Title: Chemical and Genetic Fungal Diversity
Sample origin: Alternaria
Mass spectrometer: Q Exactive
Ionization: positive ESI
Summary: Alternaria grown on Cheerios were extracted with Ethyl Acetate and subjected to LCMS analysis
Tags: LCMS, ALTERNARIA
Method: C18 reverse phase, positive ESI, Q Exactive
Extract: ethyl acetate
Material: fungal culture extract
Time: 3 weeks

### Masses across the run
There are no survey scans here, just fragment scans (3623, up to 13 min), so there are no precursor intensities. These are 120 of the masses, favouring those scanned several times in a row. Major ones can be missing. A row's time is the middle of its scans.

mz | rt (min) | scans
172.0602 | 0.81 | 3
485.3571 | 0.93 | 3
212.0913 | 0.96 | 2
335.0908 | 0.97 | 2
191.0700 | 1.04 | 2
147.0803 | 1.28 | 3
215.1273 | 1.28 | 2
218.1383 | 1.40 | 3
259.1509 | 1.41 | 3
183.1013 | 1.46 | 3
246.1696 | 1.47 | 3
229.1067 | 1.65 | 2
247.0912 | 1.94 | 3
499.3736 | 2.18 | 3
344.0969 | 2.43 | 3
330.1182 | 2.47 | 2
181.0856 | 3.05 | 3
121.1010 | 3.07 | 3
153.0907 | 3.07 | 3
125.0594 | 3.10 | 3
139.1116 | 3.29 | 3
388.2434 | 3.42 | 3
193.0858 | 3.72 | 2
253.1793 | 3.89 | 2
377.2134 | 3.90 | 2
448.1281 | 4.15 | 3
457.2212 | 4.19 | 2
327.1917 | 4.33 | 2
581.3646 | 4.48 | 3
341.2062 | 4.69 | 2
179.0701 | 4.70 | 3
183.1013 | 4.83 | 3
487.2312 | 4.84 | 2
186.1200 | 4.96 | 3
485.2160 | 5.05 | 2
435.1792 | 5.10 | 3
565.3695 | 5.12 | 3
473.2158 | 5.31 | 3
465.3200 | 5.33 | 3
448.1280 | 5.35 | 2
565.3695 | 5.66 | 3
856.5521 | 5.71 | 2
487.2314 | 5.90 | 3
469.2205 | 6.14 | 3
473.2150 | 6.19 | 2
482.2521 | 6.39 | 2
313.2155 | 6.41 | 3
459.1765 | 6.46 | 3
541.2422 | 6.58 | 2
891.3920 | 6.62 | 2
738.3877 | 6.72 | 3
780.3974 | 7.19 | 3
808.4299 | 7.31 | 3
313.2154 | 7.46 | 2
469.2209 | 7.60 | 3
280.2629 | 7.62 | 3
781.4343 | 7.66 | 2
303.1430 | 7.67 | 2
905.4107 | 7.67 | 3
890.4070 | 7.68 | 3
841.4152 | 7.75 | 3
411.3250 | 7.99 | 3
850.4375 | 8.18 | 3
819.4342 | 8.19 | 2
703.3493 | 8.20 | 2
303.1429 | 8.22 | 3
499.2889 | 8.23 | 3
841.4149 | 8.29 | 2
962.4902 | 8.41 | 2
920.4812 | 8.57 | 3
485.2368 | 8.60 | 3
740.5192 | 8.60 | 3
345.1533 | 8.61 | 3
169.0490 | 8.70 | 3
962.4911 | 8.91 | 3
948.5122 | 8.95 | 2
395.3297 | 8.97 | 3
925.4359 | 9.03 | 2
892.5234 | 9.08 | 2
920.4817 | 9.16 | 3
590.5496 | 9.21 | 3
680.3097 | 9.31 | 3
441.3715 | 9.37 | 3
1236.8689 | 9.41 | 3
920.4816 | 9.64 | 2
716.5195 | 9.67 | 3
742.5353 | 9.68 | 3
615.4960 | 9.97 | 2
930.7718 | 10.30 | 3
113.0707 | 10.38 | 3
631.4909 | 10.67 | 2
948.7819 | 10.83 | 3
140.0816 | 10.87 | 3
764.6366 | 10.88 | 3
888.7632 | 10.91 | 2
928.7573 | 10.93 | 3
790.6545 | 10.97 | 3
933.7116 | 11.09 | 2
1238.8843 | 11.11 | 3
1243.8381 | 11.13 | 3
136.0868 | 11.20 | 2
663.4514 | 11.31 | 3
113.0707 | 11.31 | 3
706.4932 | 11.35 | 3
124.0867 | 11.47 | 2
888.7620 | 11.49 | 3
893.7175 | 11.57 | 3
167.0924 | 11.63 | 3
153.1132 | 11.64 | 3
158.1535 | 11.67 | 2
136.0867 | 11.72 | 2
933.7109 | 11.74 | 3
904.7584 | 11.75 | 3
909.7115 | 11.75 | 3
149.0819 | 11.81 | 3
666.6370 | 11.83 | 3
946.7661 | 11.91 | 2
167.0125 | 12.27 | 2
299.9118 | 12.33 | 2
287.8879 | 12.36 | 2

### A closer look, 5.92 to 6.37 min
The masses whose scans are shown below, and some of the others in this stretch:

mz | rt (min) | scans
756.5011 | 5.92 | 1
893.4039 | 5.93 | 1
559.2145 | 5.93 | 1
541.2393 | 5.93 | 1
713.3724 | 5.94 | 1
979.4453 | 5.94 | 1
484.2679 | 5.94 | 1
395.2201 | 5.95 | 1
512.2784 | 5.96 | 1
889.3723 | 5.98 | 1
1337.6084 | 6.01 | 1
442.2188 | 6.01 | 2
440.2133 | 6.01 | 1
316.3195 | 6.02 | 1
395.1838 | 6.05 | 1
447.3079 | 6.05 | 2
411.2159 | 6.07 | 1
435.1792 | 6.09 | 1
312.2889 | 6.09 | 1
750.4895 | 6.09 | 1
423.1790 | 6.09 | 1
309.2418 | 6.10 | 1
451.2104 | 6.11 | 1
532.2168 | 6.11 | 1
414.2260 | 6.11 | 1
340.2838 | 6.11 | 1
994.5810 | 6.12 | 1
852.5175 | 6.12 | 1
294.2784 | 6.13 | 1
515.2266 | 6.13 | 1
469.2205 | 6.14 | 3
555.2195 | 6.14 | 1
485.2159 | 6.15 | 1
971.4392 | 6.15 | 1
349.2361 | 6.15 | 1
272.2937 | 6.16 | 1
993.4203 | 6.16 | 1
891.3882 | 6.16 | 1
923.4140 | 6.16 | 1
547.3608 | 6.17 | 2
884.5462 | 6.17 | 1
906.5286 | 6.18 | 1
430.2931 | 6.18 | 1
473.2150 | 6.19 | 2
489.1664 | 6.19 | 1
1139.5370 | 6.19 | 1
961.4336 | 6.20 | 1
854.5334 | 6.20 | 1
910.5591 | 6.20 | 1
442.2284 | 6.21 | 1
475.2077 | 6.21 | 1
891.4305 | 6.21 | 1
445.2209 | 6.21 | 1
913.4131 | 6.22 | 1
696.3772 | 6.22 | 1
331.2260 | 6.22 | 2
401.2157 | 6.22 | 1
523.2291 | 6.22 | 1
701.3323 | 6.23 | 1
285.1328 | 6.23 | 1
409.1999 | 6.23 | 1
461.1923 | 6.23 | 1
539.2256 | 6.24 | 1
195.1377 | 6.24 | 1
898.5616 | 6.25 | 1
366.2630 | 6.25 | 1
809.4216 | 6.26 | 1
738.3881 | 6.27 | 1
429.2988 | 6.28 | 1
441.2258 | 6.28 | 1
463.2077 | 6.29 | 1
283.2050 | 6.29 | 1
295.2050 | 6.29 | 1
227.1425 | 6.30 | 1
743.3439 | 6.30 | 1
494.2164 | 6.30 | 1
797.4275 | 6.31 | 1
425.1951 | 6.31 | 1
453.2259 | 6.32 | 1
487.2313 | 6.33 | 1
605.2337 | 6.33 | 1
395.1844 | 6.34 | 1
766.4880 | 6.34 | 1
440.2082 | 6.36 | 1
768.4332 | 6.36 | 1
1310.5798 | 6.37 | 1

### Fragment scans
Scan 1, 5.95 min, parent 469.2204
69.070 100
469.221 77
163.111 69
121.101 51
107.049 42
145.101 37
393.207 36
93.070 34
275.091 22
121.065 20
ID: Ion formula probably C27H33O7+. Another ion of the same compound would help confirm this. Confidence 0.73.
Peak assignments:
- 69.070 = C5H9+
- 93.070 = C7H9+
- 107.049 = C7H7O+
- 121.065 = C8H9O+
- 121.101 = C9H13+
- 145.101 = C11H13+
- 163.111 = C11H15O+
- 275.091 = C15H15O5+
- 469.221 = C27H33O7+ (precursor)

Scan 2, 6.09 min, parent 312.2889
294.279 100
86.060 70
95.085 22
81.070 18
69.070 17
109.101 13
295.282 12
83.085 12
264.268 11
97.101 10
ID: Tentatively the lipid SPB 19:2;O2 (C19H37NO2, [M+H]+). Confidence 0.88.
Peak assignments:
- 69.070 = C5H9+
- 81.070 = C6H9+
- 83.085 = C6H11+
- 86.060 = C4H8NO+
- 95.085 = C7H11+
- 97.101 = C7H13+
- 109.101 = C8H13+
- 264.268 = C18H34N+
- 294.279 = C19H36NO+

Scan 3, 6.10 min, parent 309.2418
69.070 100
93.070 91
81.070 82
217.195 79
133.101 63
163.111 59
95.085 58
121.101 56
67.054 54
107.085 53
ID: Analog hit: FA 20:3 | [M+H]+ | delta +1.9793 | +O -CH2. (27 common, 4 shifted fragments) So [M+H]+ of C19H32O3. The link is tentative.
Peak assignments:
- 67.054 = C5H7+
- 69.070 = C5H9+
- 81.070 = C6H9+
- 93.070 = C7H9+
- 95.085 = C7H11+
- 107.085 = C8H11+
- 121.101 = C9H13+
- 133.101 = C10H13+
- 163.111 = C11H15O+

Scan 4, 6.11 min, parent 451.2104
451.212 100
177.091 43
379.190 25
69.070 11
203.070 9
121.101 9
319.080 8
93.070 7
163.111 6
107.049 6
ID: Probably not a sample metabolite as such: calcium adduct ion, CaC18H38N3O5Cl+. Confidence 0.53.

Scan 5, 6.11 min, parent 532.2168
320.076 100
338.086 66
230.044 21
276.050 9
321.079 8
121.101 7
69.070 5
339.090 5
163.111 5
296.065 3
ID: C27H34NO10+; most likely C27H33NO10 as [M+H]+. No structure assigned. Confidence 0.81.
Peak assignments:
- 69.070 = C5H9+
- 121.101 = C9H13+
- 163.111 = C11H15O+
- 230.044 = C12H8NO4+
- 276.050 = C13H10NO6+
- 320.076 = C15H14NO7+
- 338.086 = C15H16NO8+

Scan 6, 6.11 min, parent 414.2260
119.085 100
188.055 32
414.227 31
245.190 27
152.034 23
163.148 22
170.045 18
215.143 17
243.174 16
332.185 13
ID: C24H32NO5+; most likely C24H31NO5 as [M+H]+. No structure assigned. Confidence 0.84.
Peak assignments:
- 119.085 = C9H11+
- 152.034 = C7H6NO3+
- 163.148 = C12H19+
- 170.045 = C7H8NO4+
- 188.055 = C7H10NO5+
- 215.143 = C15H19O+
- 243.174 = C17H23O+
- 245.190 = C17H25O+
- 332.185 = C19H26NO4+
- 414.227 = C24H32NO5+ (precursor)

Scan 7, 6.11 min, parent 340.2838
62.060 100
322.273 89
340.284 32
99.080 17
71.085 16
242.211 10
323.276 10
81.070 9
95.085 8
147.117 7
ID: C20H38NO3+; most likely C20H37NO3 as [M+H]+. No structure assigned. Confidence 0.93. Class: Organonitrogen compounds.
Peak assignments:
- 62.060 = C2H8NO+
- 71.085 = C5H11+
- 81.070 = C6H9+
- 95.085 = C7H11+
- 99.080 = C6H11O+
- 147.117 = C11H15+
- 242.211 = C14H28NO2+
- 322.273 = C20H36NO2+
- 340.284 = C20H38NO3+ (precursor)

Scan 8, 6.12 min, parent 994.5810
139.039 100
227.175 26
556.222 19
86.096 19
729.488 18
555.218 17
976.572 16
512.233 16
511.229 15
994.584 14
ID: Precursor loses H2O to 976.572. Small ions: 139.039 C7H7O3+, 86.096 C5H12N+.

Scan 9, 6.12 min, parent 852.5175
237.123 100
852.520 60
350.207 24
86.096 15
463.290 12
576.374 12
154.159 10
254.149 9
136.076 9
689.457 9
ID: Small ions: 154.159 C10H20N+, 136.076 C8H10NO+, 86.096 C5H12N+.

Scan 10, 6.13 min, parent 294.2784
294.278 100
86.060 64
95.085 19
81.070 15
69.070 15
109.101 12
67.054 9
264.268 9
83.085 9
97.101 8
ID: Elutes with scan 2, and the two masses fit one molecule, C19H37NO2, as [M+H]+ there and [M+H-H2O]+ here. The ion is then C19H36NO+.
Peak assignments:
- 67.054 = C5H7+
- 69.070 = C5H9+
- 81.070 = C6H9+
- 83.085 = C6H11+
- 86.060 = C4H8NO+
- 95.085 = C7H11+
- 97.101 = C7H13+
- 109.101 = C8H13+
- 264.268 = C18H34N+
- 294.278 = C19H36NO+ (precursor)

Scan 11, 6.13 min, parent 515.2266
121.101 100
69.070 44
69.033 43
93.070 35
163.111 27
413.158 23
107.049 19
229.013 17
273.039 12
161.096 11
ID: Ion formula probably C28H35O9+. Confidence 0.82.
Peak assignments:
- 69.033 = C4H5O+
- 69.070 = C5H9+
- 93.070 = C7H9+
- 107.049 = C7H7O+
- 121.101 = C9H13+
- 161.096 = C11H13O+
- 163.111 = C11H15O+
- 273.039 = C14H9O6+
- 413.158 = C23H25O7+

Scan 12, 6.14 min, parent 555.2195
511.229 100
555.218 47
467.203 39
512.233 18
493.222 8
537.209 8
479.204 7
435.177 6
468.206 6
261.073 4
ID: C28H36NaO10+; most likely C28H36O10 as [M+Na]+. No structure assigned. Confidence 0.95.
Peak assignments:
- 435.177 = C24H28NaO6+
- 467.203 = C25H32NaO7+
- 479.204 = C26H32NaO7+
- 511.229 = C27H36NaO8+
- 537.209 = C28H34NaO9+
- 555.218 = C28H36NaO10+ (precursor)

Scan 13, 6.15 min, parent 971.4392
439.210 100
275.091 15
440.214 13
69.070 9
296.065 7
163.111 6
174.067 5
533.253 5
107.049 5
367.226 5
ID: Small ions: 163.111 C11H15O+, 69.070 C5H9+.

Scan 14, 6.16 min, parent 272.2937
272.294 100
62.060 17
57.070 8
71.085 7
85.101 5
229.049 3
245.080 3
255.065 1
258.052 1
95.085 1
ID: C17H38NO+; most likely C17H37NO as [M+H]+. No structure assigned. Confidence 0.95.
Peak assignments:
- 57.070 = C4H9+
- 62.060 = C2H8NO+
- 71.085 = C5H11+
- 85.101 = C6H13+
- 95.085 = C7H11+
- 272.294 = C17H38NO+ (precursor)
Candidates for C17H37NO [M+H]+, with the chance of each:
- CCCCCCCCCCCCCC(C)NCCO (in silico) 12%
- 2-pentadecoxyethanamine, CCCCCCCCCCCCCCCOCCN 10%
- not listed 78%

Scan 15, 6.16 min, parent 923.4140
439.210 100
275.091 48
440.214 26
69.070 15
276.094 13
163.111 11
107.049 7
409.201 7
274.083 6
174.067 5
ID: Small ions: 163.111 C11H15O+, 107.049 C7H7O+, 69.070 C5H9+.

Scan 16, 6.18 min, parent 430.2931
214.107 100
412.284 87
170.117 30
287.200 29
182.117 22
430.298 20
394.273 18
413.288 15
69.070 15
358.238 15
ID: Level 3: C26H39NO4 | [M+H]+ | CCC(C)c1c(O)c(C(=O)C2C3C(C)CC(C)CC3C=CC2C2(C)OC2C)c(O)n1C or isomer.
Peak assignments:
- 69.070 = C5H9+
- 170.117 = C9H16NO2+
- 182.117 = C10H16NO2+
- 214.107 = C10H16NO4+
- 394.273 = C26H36NO2+
- 412.284 = C26H38NO3+
- 430.298 = C26H40NO4+ (precursor)

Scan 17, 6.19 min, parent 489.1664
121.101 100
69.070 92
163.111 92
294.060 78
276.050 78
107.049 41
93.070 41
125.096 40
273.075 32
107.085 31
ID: Small ions: 163.111 C11H15O+, 125.096 C8H13O+, 121.101 C9H13+, 107.085 C8H11+, 107.049 C7H7O+, 93.070 C7H9+, 69.070 C5H9+.

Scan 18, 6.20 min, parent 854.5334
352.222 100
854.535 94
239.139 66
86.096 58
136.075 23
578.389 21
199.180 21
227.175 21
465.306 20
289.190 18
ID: Small ions: 136.075 C8H10NO+, 86.096 C5H12N+.

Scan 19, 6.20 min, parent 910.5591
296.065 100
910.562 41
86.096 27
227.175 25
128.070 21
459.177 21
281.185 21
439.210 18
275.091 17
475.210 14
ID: Small ions: 128.070 C6H10NO2+, 86.096 C5H12N+.

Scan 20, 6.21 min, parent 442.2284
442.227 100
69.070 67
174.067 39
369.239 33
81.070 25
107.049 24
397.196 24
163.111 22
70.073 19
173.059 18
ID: Small ions: 163.111 C11H15O+, 107.049 C7H7O+, 81.070 C6H9+, 69.070 C5H9+.

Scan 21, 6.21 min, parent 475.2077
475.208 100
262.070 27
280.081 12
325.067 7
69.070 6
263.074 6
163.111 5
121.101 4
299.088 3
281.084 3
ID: Likely metal adduct ion. Confidence 0.53.

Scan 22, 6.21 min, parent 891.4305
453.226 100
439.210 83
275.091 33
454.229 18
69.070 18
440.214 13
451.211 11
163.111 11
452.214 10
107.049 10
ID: Small ions: 163.111 C11H15O+, 107.049 C7H7O+, 69.070 C5H9+.

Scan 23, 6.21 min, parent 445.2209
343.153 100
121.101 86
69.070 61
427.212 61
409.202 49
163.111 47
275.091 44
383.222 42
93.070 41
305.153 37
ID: Ion formula C25H33O7+; adduct and structure open. Confidence 0.99.
Peak assignments:
- 69.070 = C5H9+
- 93.070 = C7H9+
- 121.101 = C9H13+
- 163.111 = C11H15O+
- 275.091 = C15H15O5+
- 343.153 = C20H23O5+
- 383.222 = C24H31O4+
- 409.202 = C25H29O5+

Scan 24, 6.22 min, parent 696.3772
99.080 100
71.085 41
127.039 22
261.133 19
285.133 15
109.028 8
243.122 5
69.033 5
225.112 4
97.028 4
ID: C32H58NO15+; most likely C32H54O15 as [M+NH4]+. No structure assigned. Confidence 0.83.
Peak assignments:
- 69.033 = C4H5O+
- 71.085 = C5H11+
- 99.080 = C6H11O+
- 109.028 = C6H5O2+
- 127.039 = C6H7O3+
- 243.122 = C12H19O5+
- 261.133 = C12H21O6+
- 285.133 = C14H21O6+

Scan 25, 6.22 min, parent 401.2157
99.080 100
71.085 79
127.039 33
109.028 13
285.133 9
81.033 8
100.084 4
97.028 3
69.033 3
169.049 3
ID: C20H33O8+; most likely C20H32O8 as [M+H]+. No structure assigned. Confidence 0.71.
Peak assignments:
- 71.085 = C5H11+
- 81.033 = C5H5O+
- 99.080 = C6H11O+
- 109.028 = C6H5O2+
- 127.039 = C6H7O3+
- 285.133 = C14H21O6+

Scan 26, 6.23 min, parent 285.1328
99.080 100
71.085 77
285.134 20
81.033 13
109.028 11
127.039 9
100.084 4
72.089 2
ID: Ion formula probably C14H21O6+. Confidence 0.82.
Peak assignments:
- 71.085 = C5H11+
- 81.033 = C5H5O+
- 99.080 = C6H11O+
- 109.028 = C6H5O2+
- 127.039 = C6H7O3+
- 285.134 = C14H21O6+ (precursor)

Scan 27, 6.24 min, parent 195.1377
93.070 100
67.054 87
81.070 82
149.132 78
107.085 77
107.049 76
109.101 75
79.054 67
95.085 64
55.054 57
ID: Ion formula C12H19O2+; adduct and structure open. Confidence 1.00.
Peak assignments:
- 55.054 = C4H7+
- 67.054 = C5H7+
- 79.054 = C6H7+
- 81.070 = C6H9+
- 93.070 = C7H9+
- 95.085 = C7H11+
- 107.049 = C7H7O+
- 107.085 = C8H11+
- 109.101 = C8H13+
- 149.132 = C11H17+

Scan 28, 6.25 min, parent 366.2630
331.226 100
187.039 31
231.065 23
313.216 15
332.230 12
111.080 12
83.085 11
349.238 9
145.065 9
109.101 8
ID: C21H36NO4+; most likely C21H32O4 as [M+NH4]+. No structure assigned. Confidence 0.96.
Peak assignments:
- 83.085 = C6H11+
- 109.101 = C8H13+
- 111.080 = C7H11O+
- 145.065 = C10H9O+
- 313.216 = C21H29O2+
- 331.226 = C21H31O3+

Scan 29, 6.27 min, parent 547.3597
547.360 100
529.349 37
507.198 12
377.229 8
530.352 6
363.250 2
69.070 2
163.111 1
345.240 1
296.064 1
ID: C30H52NaO7+; most likely C30H52O7 as [M+Na]+. No structure assigned. Confidence 0.98.
Peak assignments:
- 69.070 = C5H9+
- 363.250 = C20H36NaO4+
- 377.229 = C20H34NaO5+
- 529.349 = C30H50NaO6+
- 547.360 = C30H52NaO7+ (precursor)

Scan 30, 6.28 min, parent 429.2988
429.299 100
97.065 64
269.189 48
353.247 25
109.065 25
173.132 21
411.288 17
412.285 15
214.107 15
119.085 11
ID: Ion formula C27H41O4+; adduct and structure open. Confidence 1.00.
Peak assignments:
- 97.065 = C6H9O+
- 109.065 = C7H9O+
- 119.085 = C9H11+
- 173.132 = C13H17+
- 269.189 = C19H25O+
- 353.247 = C24H33O2+
- 411.288 = C27H39O3+
- 429.299 = C27H41O4+ (precursor)

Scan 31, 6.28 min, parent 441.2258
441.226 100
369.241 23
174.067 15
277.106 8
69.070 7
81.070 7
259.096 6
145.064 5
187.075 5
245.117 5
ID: Ion formula probably C26H33O6+. Confidence 0.77.
Peak assignments:
- 69.070 = C5H9+
- 81.070 = C6H9+
- 145.064 = C10H9O+
- 174.067 = C11H10O2+•
- 187.075 = C12H11O2+
- 245.117 = C15H17O3+
- 259.096 = C15H15O4+
- 277.106 = C15H17O5+
- 369.241 = C24H33O3+
- 441.226 = C26H33O6+ (precursor)

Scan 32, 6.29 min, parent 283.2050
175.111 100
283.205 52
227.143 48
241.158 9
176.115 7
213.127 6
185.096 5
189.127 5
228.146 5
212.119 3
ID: Ion formula C20H27O+; adduct and structure open. Confidence 1.00.
Peak assignments:
- 175.111 = C12H15O+
- 185.096 = C13H13O+
- 189.127 = C13H17O+
- 213.127 = C15H17O+
- 227.143 = C16H19O+
- 241.158 = C17H21O+
- 283.205 = C20H27O+ (precursor)

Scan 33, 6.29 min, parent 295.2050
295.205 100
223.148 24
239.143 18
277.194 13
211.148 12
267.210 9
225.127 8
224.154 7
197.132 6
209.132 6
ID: Ion formula C21H27O+; adduct and structure open. Confidence 0.94.
Peak assignments:
- 197.132 = C15H17+
- 209.132 = C16H17+
- 211.148 = C16H19+
- 223.148 = C17H19+
- 225.127 = C16H17O+
- 239.143 = C17H19O+
- 267.210 = C20H27+
- 277.194 = C21H25+
- 295.205 = C21H27O+ (precursor)

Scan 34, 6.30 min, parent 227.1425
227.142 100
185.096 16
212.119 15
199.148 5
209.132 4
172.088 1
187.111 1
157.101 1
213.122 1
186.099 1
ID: Ion formula C16H19O+; adduct and structure open. Confidence 1.00.
Peak assignments:
- 157.101 = C12H13+
- 185.096 = C13H13O+
- 187.111 = C13H15O+
- 199.148 = C15H19+
- 209.132 = C16H17+
- 212.119 = C15H16O+•
- 227.142 = C16H19O+ (precursor)

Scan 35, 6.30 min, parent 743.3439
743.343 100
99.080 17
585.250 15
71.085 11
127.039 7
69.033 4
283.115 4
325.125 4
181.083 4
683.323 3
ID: C34H56NaO16+; most likely C34H56O16 as [M+Na]+. No structure assigned. Confidence 0.94.
Peak assignments:
- 69.033 = C4H5O+
- 71.085 = C5H11+
- 99.080 = C6H11O+
- 127.039 = C6H7O3+
- 181.083 = C8H14NaO3+
- 283.115 = C12H20NaO6+
- 325.125 = C14H22NaO7+
- 585.250 = C26H42NaO13+
- 683.323 = C32H52NaO14+
- 743.343 = C34H56NaO16+ (precursor)

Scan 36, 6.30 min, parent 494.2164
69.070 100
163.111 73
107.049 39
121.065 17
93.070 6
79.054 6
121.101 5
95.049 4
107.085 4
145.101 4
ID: Formula candidates: C28H32NO7+ 0.85. Assuming C28H32NO7+: fragments: 163.111 C11H15O+, 121.101 C9H13+, 121.065 C8H9O+, 107.085 C8H11+, 107.049 C7H7O+, 95.049 C6H7O+, 93.070 C7H9+, 79.054 C6H7+, 69.070 C5H9+.

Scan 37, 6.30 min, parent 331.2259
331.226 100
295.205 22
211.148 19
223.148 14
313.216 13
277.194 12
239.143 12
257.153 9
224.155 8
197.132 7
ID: Level 3: related to the [M+H-2H2O]+ ion of 1beta-Hydroxycholic acid, CC(CCC(=O)O)C1CCC2C3C(O)CC4CC(O)CC(O)C4(C)C3CC(O)C12C, with -C3H6O (-58.0419 Da). (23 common, 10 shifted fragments) Ion formula C21H31O3+. The link is tentative.
Peak assignments:
- 197.132 = C15H17+
- 211.148 = C16H19+
- 277.194 = C21H25+
- 295.205 = C21H27O+
- 313.216 = C21H29O2+
- 331.226 = C21H31O3+ (precursor)

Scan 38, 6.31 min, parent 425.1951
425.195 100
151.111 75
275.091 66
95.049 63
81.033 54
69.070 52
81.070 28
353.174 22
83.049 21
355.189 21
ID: Ion formula C25H29O6+; adduct and structure open. Confidence 0.97.
Peak assignments:
- 69.070 = C5H9+
- 81.033 = C5H5O+
- 81.070 = C6H9+
- 83.049 = C5H7O+
- 95.049 = C6H7O+
- 151.111 = C10H15O+
- 275.091 = C15H15O5+
- 353.174 = C22H25O4+
- 355.189 = C22H27O4+
- 425.195 = C25H29O6+ (precursor)

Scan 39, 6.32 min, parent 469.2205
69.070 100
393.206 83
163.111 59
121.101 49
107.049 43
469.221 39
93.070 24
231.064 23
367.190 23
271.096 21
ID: Ion formula C27H33O7+; adduct and structure open. Confidence 0.93.
Peak assignments:
- 69.070 = C5H9+
- 93.070 = C7H9+
- 107.049 = C7H7O+
- 121.101 = C9H13+
- 163.111 = C11H15O+
- 231.064 = C13H11O4+
- 271.096 = C16H15O4+
- 367.190 = C23H27O4+
- 393.206 = C25H29O4+
- 469.221 = C27H33O7+ (precursor)

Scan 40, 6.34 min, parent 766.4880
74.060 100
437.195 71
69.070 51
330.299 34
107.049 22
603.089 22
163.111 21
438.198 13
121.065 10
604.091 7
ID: Small ions: 163.111 C11H15O+, 121.065 C8H9O+, 107.049 C7H7O+, 74.060 C3H8NO+, 69.070 C5H9+.

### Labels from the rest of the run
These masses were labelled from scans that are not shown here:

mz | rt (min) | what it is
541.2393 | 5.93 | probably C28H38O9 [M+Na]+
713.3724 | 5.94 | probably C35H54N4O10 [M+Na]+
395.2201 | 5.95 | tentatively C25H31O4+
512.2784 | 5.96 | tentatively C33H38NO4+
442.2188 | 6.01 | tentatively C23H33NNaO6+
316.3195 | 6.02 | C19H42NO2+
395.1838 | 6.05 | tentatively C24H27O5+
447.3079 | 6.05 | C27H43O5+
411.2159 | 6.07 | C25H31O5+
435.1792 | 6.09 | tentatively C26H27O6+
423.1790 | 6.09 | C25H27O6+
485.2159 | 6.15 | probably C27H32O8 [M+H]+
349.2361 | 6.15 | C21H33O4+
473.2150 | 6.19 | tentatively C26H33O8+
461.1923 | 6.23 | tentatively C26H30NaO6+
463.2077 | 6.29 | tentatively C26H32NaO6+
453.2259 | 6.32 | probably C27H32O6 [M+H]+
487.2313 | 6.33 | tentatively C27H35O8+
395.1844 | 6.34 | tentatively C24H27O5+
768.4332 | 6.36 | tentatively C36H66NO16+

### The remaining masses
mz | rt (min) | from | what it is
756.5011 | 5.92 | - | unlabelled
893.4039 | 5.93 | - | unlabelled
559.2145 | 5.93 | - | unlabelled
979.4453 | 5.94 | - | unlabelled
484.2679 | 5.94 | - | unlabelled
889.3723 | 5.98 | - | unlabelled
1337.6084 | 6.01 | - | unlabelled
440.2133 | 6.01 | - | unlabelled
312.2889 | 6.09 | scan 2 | tentatively SPB 19:2;O2, C19H37NO2 [M+H]+
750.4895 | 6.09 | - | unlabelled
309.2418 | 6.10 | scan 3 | probably C19H32O3 [M+H]+
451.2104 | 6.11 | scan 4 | probably a calcium adduct ion
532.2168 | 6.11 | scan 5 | probably C27H33NO10 [M+H]+
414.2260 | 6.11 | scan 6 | probably C24H31NO5 [M+H]+
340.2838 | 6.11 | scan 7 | probably C20H37NO3 [M+H]+
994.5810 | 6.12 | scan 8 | unlabelled
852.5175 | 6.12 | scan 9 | unlabelled
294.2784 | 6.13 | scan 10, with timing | probably [M+H-H2O]+ of the molecule that gives 312.2889 (tentatively SPB 19:2;O2)
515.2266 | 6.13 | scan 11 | tentatively C28H35O9+
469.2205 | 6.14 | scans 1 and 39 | tentatively C27H33O7+
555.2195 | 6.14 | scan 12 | probably C28H36O10 [M+Na]+
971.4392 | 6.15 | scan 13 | unlabelled
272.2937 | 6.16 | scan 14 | probably C17H37NO [M+H]+
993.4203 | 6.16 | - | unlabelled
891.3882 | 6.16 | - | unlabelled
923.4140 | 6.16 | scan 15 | unlabelled
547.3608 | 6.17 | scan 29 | probably C30H52O7 [M+Na]+
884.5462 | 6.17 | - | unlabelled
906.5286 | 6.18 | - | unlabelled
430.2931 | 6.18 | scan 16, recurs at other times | tentatively CCC(C)c1c(O)c(C(=O)C2C3C(C)CC(C)CC3C=CC2C2(C)OC2C)c(O)n1C or an isomer, C26H39NO4 [M+H]+ (perhaps background, or a peak's tail)
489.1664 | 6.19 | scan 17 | unlabelled
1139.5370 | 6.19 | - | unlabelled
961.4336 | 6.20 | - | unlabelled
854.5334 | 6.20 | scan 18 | unlabelled
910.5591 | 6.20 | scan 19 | unlabelled
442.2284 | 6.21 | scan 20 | unlabelled
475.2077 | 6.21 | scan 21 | probably a metal adduct ion
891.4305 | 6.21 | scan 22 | unlabelled
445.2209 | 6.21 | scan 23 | C25H33O7+
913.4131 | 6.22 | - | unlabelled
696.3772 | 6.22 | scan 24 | probably C32H54O15 [M+NH4]+
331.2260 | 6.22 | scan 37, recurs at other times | C21H31O3+ (perhaps background, or a peak's tail)
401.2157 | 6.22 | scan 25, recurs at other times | probably C20H32O8 [M+H]+ (perhaps background, or a peak's tail)
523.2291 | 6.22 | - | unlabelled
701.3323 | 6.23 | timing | probably [M+Na]+ of the molecule that gives 696.3772 (C32H54O15)
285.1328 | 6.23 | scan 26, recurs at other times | tentatively C14H21O6+ (perhaps background, or a peak's tail)
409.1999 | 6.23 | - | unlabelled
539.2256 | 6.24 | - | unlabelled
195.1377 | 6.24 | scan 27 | C12H19O2+
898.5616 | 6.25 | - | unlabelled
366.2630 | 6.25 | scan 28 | probably C21H32O4 [M+NH4]+
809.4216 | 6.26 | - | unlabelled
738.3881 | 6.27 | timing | probably [M+NH4]+ of the molecule that gives 743.3439 (C34H56O16)
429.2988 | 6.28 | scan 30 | C27H41O4+
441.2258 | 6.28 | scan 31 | tentatively C26H33O6+
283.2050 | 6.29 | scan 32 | C20H27O+
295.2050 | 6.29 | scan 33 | C21H27O+
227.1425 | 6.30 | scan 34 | C16H19O+
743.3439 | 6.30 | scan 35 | probably C34H56O16 [M+Na]+
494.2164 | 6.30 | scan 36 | unlabelled
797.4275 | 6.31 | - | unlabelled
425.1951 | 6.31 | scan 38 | C25H29O6+
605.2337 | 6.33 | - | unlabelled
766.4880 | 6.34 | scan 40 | unlabelled
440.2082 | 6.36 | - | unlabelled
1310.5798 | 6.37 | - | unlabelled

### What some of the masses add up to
- At 6.09 min, 2 masses probably come from one molecule, tentatively SPB 19:2;O2 (C19H37NO2): 312.2889 [M+H]+ and 294.2784 [M+H-H2O]+.
- At 6.22 min, 2 masses probably come from one molecule, C32H54O15: 696.3772 [M+NH4]+ and 701.3323 [M+Na]+.
- At 6.30 min, 2 masses probably come from one molecule, C34H56O16: 743.3439 [M+Na]+ and 738.3881 [M+NH4]+.